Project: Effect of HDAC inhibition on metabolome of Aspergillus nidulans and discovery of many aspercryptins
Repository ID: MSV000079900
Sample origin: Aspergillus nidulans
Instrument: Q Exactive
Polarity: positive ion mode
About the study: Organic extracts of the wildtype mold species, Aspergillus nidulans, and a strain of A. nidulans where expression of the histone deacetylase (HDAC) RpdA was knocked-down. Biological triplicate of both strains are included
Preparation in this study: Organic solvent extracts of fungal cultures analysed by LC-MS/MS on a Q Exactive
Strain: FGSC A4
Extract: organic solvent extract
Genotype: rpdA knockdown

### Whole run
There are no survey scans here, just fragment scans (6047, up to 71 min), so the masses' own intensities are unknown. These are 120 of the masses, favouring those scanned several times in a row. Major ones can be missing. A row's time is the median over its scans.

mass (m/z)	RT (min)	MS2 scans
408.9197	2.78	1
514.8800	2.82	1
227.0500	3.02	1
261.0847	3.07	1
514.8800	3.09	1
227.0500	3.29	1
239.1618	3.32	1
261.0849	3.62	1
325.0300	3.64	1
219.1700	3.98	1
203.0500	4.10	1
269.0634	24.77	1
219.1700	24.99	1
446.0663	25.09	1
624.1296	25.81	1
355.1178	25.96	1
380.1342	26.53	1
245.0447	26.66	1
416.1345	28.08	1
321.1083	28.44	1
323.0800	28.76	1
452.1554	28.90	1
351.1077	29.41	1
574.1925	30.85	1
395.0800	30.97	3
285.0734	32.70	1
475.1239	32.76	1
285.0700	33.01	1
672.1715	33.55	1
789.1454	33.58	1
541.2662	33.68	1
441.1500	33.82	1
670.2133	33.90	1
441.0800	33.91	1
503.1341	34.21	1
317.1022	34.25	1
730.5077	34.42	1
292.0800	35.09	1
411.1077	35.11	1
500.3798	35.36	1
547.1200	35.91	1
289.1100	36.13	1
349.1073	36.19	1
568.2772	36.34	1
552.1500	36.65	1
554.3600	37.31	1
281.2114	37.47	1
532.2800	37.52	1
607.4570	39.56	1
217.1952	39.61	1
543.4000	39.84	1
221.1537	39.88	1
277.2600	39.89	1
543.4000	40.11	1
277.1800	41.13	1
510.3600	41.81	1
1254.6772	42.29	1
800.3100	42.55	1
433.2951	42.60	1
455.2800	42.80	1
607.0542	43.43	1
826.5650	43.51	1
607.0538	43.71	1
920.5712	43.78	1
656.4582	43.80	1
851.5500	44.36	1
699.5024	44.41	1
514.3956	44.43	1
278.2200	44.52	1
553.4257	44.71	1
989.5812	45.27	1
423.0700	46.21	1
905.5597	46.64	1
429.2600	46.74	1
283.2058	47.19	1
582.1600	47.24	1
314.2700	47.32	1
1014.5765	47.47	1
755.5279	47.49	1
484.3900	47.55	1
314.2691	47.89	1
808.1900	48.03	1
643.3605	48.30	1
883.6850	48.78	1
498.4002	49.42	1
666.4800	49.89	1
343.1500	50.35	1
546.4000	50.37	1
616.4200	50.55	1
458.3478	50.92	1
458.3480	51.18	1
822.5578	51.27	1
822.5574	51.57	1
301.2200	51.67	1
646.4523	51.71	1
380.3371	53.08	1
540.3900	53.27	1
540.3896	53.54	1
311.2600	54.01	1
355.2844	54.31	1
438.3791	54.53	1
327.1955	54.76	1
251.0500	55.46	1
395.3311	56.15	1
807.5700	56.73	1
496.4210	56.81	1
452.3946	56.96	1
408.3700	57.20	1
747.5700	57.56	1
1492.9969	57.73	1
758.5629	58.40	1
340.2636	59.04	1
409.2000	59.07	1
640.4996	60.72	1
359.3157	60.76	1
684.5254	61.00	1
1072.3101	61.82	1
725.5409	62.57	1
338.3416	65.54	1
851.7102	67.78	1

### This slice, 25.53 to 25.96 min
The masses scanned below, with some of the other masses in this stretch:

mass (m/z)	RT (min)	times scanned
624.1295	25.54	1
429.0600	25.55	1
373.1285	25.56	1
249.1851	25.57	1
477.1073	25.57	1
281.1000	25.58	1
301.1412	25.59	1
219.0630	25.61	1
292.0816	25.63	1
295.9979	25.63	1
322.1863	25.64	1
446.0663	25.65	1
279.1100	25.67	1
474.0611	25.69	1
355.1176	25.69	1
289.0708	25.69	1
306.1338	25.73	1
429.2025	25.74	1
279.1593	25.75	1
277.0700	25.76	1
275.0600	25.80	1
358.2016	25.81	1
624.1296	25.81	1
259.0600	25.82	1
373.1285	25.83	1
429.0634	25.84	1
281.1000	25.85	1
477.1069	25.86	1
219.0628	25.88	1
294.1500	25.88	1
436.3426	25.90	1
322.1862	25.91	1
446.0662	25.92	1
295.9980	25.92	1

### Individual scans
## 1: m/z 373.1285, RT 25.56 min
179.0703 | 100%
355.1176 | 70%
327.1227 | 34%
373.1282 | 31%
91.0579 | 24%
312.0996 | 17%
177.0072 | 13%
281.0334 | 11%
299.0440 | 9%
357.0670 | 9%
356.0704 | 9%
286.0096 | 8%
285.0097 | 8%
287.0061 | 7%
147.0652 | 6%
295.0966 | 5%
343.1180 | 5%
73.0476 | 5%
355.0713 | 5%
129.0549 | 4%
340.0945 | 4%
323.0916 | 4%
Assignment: Ion C20H21O7+, likely [M+H]+ of C20H20O7; structure open.
Peak assignments: 129.0549: C6H9O3+; 147.0652: C6H11O4+; 179.0703: C10H11O3+; 295.0966: C18H15O4+; 312.0996: C18H16O5+•; 327.1227: C19H19O5+; 343.1180: C19H19O6+; 355.1176: C20H19O6+; 373.1282: precursor

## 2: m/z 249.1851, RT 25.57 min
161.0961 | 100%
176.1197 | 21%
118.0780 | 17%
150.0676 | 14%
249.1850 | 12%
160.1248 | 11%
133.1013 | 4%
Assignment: The ion is C16H25O2+.
Peak assignments: 118.0780: C9H10+•; 150.0676: C9H10O2+•; 160.1248: C12H16+•; 161.0961: C11H13O+; 176.1197: C12H16O+•; 249.1850: precursor

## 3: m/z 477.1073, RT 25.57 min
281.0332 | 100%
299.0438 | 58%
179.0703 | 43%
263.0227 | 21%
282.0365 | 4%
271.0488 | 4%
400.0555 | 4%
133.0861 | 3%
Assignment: Candidate ion formulas, none certain: C20H21N4O8S+, score 0.18. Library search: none.

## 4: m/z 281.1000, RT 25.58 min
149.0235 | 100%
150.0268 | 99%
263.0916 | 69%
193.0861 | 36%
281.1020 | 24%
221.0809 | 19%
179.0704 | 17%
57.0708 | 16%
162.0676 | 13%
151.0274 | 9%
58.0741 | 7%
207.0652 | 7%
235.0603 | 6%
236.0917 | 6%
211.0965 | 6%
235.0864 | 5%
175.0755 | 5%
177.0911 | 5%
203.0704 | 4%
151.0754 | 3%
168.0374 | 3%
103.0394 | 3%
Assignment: Ion formula probably C12H18NaO6+. Another ion of the same compound would help confirm this.
Peak assignments: 57.0708: C4H9+; 149.0235: C8H5O3+; 162.0676: C10H10O2+•; 175.0755: C11H11O2+; 177.0911: C11H13O2+; 179.0704: C10H11O3+; 193.0861: C11H13O3+; 203.0704: C12H11O3+; 207.0652: C11H11O4+; 211.0965: C11H15O4+; 221.0809: C12H13O4+; 281.1020: precursor

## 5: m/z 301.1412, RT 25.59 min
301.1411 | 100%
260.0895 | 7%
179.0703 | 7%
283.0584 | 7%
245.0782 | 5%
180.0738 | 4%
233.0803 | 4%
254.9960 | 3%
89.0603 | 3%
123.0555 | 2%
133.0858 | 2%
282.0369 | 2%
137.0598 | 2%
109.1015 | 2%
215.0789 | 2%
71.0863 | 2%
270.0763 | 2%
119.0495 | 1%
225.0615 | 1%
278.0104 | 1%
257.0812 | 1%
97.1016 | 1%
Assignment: Ion C16H22NaO4+, likely [M+Na]+ of C16H22O4; structure open.

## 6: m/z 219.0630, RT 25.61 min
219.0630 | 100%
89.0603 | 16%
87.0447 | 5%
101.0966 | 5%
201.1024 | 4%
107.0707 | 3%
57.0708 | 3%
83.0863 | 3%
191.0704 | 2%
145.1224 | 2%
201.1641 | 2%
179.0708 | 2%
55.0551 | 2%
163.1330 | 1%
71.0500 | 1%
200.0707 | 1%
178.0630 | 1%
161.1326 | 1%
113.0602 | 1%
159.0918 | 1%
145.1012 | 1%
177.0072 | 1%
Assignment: Ion C10H12NaO4+, likely [M+Na]+ of C10H12O4; structure open.
Peak assignments: 55.0551: C4H7+; 57.0708: C4H9+; 71.0500: C4H7O+; 83.0863: C6H11+; 87.0447: C4H7O2+; 89.0603: C4H9O2+; 113.0602: C6H9O2+; 179.0708: C10H11O3+; 219.0630: precursor
Possible structures for C10H12O4 [M+Na]+ (probability): 34% Cantharidin, CC12C(=O)OC(=O)C1(C)C1CCC2O1; 66% none of these

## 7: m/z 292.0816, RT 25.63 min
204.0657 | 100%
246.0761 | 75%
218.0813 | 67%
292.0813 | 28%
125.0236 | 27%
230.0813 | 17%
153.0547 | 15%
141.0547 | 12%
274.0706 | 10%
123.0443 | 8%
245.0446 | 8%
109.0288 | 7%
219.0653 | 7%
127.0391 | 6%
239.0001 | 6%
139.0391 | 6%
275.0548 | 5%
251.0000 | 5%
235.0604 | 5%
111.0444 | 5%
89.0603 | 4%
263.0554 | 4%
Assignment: Ion C14H14NO6+, likely [M+H]+ of C14H13NO6; structure open.
Peak assignments: 89.0603: C4H9O2+; 109.0288: C6H5O2+; 111.0444: C6H7O2+; 123.0443: C7H7O2+; 125.0236: C6H5O3+; 127.0391: C6H7O3+; 139.0391: C7H7O3+; 141.0547: C7H9O3+; 153.0547: C8H9O3+; 204.0657: C11H10NO3+; 218.0813: C12H12NO3+; 219.0653: C12H11O4+; 230.0813: C13H12NO3+; 235.0604: C12H11O5+; 245.0446: C13H9O5+; 246.0761: C13H12NO4+; 263.0554: C13H11O6+; 292.0813: precursor

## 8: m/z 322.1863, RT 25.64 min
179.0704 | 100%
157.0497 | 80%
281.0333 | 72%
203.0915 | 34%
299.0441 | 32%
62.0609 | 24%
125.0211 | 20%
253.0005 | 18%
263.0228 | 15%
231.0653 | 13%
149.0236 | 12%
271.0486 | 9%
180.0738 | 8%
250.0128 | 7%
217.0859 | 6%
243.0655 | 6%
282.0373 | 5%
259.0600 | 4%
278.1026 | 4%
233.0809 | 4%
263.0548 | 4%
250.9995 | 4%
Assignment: The ion is C14H28NO7+. This scan alone may not settle the call. Some main peaks are unassigned, so the spectrum may be mixed.

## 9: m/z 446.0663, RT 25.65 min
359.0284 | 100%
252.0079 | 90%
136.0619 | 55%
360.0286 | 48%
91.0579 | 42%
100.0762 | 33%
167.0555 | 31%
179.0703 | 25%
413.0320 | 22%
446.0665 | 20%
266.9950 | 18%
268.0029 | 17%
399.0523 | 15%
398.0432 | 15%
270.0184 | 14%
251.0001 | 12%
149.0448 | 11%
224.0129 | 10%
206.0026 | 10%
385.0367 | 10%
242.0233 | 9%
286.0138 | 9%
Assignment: Low-mass fragments fit 149.0448 C5H9O5+, 136.0619 C5H6N5+, 100.0762 C5H10NO+. Often a marker: 136.0619 (protonated adenine); isomers are possible. Formula: undetermined. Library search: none.

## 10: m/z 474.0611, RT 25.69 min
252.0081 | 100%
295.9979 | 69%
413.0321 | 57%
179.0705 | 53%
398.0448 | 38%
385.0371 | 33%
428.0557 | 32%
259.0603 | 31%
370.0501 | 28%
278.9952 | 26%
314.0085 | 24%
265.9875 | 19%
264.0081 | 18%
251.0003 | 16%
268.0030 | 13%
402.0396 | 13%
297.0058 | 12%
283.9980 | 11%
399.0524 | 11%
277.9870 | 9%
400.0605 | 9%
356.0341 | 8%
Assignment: Neutral losses: CH2O2 to 428.0557. Candidate ion formulas, none certain: C20H16N3O9S+, score 0.09. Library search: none.

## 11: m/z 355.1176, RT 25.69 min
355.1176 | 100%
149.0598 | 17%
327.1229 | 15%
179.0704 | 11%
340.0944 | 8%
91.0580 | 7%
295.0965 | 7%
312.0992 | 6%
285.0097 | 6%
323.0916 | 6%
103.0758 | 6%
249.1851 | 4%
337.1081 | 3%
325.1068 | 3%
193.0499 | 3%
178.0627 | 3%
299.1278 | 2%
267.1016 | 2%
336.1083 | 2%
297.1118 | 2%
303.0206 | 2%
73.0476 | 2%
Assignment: The ion is C20H19O6+.
Peak assignments: 103.0758: C5H11O2+; 149.0598: C9H9O2+; 178.0627: C10H10O3+•; 179.0704: C10H11O3+; 193.0499: C10H9O4+; 267.1016: C17H15O3+; 295.0965: C18H15O4+; 299.1278: C18H19O4+; 312.0992: C18H16O5+•; 323.0916: C19H15O5+; 327.1229: C19H19O5+; 337.1081: C20H17O5+; 340.0944: C19H16O6+•; 355.1176: precursor

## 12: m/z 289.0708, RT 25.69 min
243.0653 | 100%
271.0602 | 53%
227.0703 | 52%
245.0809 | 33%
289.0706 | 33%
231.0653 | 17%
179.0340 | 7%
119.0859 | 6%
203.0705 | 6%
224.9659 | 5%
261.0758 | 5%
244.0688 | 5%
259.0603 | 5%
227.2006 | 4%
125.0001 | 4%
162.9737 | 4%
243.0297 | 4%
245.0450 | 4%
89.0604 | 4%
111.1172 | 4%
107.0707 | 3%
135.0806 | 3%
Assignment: The ion is C15H13O6+.
Peak assignments: 179.0340: C9H7O4+; 203.0705: C12H11O3+; 227.0703: C14H11O3+; 231.0653: C13H11O4+; 243.0297: C13H7O5+; 243.0653: C14H11O4+; 245.0450: C13H9O5+; 245.0809: C14H13O4+; 259.0603: C14H11O5+; 261.0758: C14H13O5+; 271.0602: C15H11O5+; 289.0706: precursor

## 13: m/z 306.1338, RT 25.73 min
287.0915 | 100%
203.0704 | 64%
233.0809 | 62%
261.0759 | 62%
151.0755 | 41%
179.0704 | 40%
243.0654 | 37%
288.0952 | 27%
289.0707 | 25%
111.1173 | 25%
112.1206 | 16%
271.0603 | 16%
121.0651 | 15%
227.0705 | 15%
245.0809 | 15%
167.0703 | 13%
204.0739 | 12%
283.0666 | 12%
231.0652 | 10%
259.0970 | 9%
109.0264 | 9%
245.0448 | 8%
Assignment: Ion C16H20NO5+, likely [M+NH4]+ of C16H16O5; structure open.
Peak assignments: 111.1173: C8H15+; 121.0651: C8H9O+; 151.0755: C9H11O2+; 167.0703: C9H11O3+; 179.0704: C10H11O3+; 203.0704: C12H11O3+; 227.0705: C14H11O3+; 231.0652: C13H11O4+; 233.0809: C13H13O4+; 243.0654: C14H11O4+; 245.0809: C14H13O4+; 259.0970: C15H15O4+; 261.0759: C14H13O5+

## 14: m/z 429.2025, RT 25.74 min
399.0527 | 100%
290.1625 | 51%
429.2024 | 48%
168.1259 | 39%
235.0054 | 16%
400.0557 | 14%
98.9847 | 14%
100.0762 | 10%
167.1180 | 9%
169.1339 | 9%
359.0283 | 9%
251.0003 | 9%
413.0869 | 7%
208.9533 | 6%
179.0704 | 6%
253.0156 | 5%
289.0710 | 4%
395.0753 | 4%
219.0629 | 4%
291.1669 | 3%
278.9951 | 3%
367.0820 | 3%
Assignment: Low-mass fragments fit 169.1339 C9H17N2O+, 167.1180 C9H15N2O+, 100.0762 C5H10NO+. Formula: undetermined. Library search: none.

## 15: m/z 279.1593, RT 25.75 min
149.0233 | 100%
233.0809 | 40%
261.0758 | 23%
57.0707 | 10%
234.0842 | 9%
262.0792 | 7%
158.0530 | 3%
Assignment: Ion C16H23O4+, likely [M+H]+ of C16H22O4; structure open.
Peak assignments: 57.0707: C4H9+; 149.0233: C8H5O3+

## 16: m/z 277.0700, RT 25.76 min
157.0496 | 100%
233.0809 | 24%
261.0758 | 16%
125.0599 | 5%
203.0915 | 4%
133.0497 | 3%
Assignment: Ion formula probably C14H13O6+.
Peak assignments: 125.0599: C7H9O2+; 157.0496: C7H9O4+; 233.0809: C13H13O4+

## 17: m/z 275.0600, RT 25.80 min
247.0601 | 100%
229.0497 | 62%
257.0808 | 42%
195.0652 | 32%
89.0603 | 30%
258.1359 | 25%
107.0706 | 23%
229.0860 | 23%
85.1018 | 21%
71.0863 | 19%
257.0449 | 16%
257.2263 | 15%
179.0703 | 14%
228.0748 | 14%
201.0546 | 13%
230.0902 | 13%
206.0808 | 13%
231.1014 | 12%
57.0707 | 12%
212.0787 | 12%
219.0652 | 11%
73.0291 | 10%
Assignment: Low-mass fragments fit 107.0706 C4H11O3+, 89.0603 C4H9O2+, 85.1018 C6H13+, 73.0291 C3H5O2+, 71.0863 C5H11+. Often a marker: 89.0603 (polyethylene glycol unit); isomers are possible. Formula: undetermined. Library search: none.

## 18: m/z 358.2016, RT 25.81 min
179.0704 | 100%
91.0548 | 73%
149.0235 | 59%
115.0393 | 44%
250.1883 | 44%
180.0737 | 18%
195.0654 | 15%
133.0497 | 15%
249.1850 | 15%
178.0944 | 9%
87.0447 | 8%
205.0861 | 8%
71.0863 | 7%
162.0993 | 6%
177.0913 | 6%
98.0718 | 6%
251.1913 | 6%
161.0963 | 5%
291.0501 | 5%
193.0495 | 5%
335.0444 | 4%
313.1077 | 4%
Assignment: Ion C21H28NO4+, likely [M+NH4]+ of C21H24O4; structure open.
Peak assignments: 71.0863: C5H11+; 87.0447: C4H7O2+; 91.0548: C7H7+; 115.0393: C5H7O3+; 133.0497: C5H9O4+; 149.0235: C8H5O3+; 161.0963: C11H13O+; 177.0913: C11H13O2+; 179.0704: C10H11O3+; 193.0495: C10H9O4+; 195.0654: C10H11O4+; 205.0861: C12H13O3+; 249.1850: C16H25O2+

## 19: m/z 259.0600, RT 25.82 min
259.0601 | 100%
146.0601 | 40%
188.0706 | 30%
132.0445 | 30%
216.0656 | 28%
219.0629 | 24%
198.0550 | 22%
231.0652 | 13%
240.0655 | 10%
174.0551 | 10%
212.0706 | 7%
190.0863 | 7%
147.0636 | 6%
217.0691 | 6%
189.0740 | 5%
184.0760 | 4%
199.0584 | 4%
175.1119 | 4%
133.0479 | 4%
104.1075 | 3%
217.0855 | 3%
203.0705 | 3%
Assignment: Likely calcium adduct ion: CaC8H15N2O5+.

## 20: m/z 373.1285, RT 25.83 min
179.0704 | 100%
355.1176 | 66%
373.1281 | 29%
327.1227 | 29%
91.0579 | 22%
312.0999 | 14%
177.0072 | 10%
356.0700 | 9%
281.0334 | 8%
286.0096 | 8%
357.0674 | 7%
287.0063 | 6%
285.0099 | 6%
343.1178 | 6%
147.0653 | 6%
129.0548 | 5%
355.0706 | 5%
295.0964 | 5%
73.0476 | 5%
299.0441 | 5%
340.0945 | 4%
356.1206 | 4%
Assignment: Ion C20H21O7+, likely [M+H]+ of C20H20O7; structure open.
Peak assignments: 129.0548: C6H9O3+; 147.0653: C6H11O4+; 179.0704: C10H11O3+; 295.0964: C18H15O4+; 312.0999: C18H16O5+•; 327.1227: C19H19O5+; 343.1178: C19H19O6+; 355.1176: C20H19O6+; 373.1281: precursor

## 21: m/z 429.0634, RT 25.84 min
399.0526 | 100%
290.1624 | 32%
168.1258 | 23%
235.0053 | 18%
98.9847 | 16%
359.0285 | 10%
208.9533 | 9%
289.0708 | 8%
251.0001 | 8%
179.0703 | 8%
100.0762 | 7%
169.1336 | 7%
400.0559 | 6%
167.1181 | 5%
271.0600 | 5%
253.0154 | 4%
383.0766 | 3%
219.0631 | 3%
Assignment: Low-mass fragments fit 167.1181 C9H15N2O+, 100.0762 C5H10NO+. Formula: undetermined. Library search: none.

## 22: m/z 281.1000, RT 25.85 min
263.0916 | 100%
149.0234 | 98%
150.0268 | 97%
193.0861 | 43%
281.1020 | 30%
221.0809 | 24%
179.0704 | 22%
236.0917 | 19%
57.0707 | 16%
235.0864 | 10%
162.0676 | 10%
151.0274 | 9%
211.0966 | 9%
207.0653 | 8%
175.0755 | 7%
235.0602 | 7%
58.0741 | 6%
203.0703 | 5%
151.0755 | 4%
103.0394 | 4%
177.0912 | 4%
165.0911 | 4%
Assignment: Ion formula probably C12H18NaO6+. This spectrum alone may not be enough to confirm it.

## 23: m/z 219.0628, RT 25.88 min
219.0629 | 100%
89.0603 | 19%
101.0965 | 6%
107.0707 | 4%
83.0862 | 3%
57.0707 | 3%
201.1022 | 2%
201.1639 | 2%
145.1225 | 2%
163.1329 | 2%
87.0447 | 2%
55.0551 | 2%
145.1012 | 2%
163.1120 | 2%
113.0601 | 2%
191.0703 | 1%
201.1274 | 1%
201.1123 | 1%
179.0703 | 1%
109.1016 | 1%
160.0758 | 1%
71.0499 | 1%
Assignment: Ion C10H12NaO4+, likely [M+Na]+ of C10H12O4; structure open.
Peak assignments: 55.0551: C4H7+; 57.0707: C4H9+; 71.0499: C4H7O+; 83.0862: C6H11+; 87.0447: C4H7O2+; 89.0603: C4H9O2+; 113.0601: C6H9O2+; 179.0703: C10H11O3+; 219.0629: precursor
Possible structures for C10H12O4 [M+Na]+ (probability): 35% Cantharidin, CC12C(=O)OC(=O)C1(C)C1CCC2O1; 65% none of these

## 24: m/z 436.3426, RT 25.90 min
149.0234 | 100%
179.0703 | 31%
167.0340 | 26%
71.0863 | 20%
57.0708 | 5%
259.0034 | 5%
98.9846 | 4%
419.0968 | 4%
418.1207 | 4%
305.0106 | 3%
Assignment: Ion C26H46NO4+, likely [M+NH4]+ of C26H42O4; structure open.
Peak assignments: 57.0708: C4H9+; 71.0863: C5H11+; 149.0234: C8H5O3+; 167.0340: C8H7O4+; 179.0703: C10H11O3+
Possible structures for C26H42O4 [M+NH4]+ (probability): 11% Dinonyl phthalate, CCCCCCCCCOC(=O)c1ccccc1C(=O)OCCCCCCCCC; 5% Octyl decyl phthalate, CCCCCCCCCCOC(=O)c1ccccc1C(=O)OCCCCCCCC; 4% 1-O-heptyl 2-O-undecyl benzene-1,2-dicarboxylate, CCCCCCCCCCCOC(=O)c1ccccc1C(=O)OCCCCCCC; 3% bis(2-ethylheptyl) benzene-1,2-dicarboxylate, CCCCCC(CC)COC(=O)c1ccccc1C(=O)OCC(CC)CCCCC; 77% none of these

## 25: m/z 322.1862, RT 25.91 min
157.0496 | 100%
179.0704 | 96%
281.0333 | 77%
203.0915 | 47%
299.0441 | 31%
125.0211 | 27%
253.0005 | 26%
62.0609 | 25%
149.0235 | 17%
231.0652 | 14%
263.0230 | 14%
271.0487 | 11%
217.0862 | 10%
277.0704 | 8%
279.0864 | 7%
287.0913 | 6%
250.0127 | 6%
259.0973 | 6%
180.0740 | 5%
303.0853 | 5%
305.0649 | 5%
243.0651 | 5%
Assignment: Ion formula probably C14H28NO7+. Some main peaks are unassigned, so the spectrum may be mixed.

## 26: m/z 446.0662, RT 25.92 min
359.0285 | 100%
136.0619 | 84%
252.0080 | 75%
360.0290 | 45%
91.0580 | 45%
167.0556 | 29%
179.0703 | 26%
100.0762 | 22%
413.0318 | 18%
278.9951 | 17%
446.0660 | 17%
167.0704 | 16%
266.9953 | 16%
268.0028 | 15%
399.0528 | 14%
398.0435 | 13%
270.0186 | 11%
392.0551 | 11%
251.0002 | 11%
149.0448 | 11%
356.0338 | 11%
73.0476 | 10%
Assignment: Low-mass fragments fit 149.0448 C5H9O5+, 136.0619 C5H6N5+, 100.0762 C5H10NO+. Often a marker: 136.0619 (protonated adenine); isomers are possible. Formula: undetermined. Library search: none.

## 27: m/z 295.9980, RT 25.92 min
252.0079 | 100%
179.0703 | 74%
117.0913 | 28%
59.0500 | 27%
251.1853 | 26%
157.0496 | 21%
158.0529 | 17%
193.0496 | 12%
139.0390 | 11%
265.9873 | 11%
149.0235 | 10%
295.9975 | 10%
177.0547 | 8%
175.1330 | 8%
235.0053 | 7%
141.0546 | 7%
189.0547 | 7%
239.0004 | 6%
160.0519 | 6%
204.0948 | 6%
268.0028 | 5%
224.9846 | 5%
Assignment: Likely calcium adduct ion: CaC8H13O7Cl+.

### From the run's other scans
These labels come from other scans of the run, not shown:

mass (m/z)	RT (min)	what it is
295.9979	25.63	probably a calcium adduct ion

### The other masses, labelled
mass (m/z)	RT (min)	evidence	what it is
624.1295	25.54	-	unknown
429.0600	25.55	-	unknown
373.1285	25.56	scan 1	probably C20H20O7 [M+H]+
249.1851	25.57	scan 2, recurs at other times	C16H25O2+ (perhaps background, or a peak's tail)
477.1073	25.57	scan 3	unknown
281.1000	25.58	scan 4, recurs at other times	tentatively C12H18NaO6+ (perhaps background, or a peak's tail)
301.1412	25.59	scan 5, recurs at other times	probably C16H22O4 [M+Na]+ (perhaps background, or a peak's tail)
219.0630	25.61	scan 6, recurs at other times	probably C10H12O4 [M+Na]+ (perhaps background, or a peak's tail)
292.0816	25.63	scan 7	probably C14H13NO6 [M+H]+
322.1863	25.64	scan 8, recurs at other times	probably C14H28NO7+ (the spectrum may be mixed) (perhaps background, or a peak's tail)
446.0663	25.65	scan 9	unknown
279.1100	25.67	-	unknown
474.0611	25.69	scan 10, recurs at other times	unknown (perhaps background, or a peak's tail)
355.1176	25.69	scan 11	C20H19O6+
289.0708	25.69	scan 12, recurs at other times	C15H13O6+ (perhaps background, or a peak's tail)
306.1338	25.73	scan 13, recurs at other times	probably C16H16O5 [M+NH4]+ (perhaps background, or a peak's tail)
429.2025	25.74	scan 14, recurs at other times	unknown (perhaps background, or a peak's tail)
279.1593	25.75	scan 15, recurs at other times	probably C16H22O4 [M+H]+ (perhaps background, or a peak's tail)
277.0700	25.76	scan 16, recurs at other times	tentatively C14H13O6+ (perhaps background, or a peak's tail)
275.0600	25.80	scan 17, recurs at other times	unknown (perhaps background, or a peak's tail)
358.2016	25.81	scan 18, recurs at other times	probably C21H24O4 [M+NH4]+ (perhaps background, or a peak's tail)
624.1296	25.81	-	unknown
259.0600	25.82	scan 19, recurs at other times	probably a calcium adduct ion (perhaps background, or a peak's tail)
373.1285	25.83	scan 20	probably C20H20O7 [M+H]+
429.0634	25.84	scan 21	unknown
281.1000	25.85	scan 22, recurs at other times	tentatively C12H18NaO6+ (perhaps background, or a peak's tail)
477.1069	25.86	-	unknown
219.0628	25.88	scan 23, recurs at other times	probably C10H12O4 [M+Na]+ (perhaps background, or a peak's tail)
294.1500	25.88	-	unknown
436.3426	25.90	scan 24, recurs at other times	probably C26H42O4 [M+NH4]+ (perhaps background, or a peak's tail)
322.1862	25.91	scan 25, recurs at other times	tentatively C14H28NO7+ (the spectrum may be mixed) (perhaps background, or a peak's tail)
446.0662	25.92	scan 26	unknown
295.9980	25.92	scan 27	probably a calcium adduct ion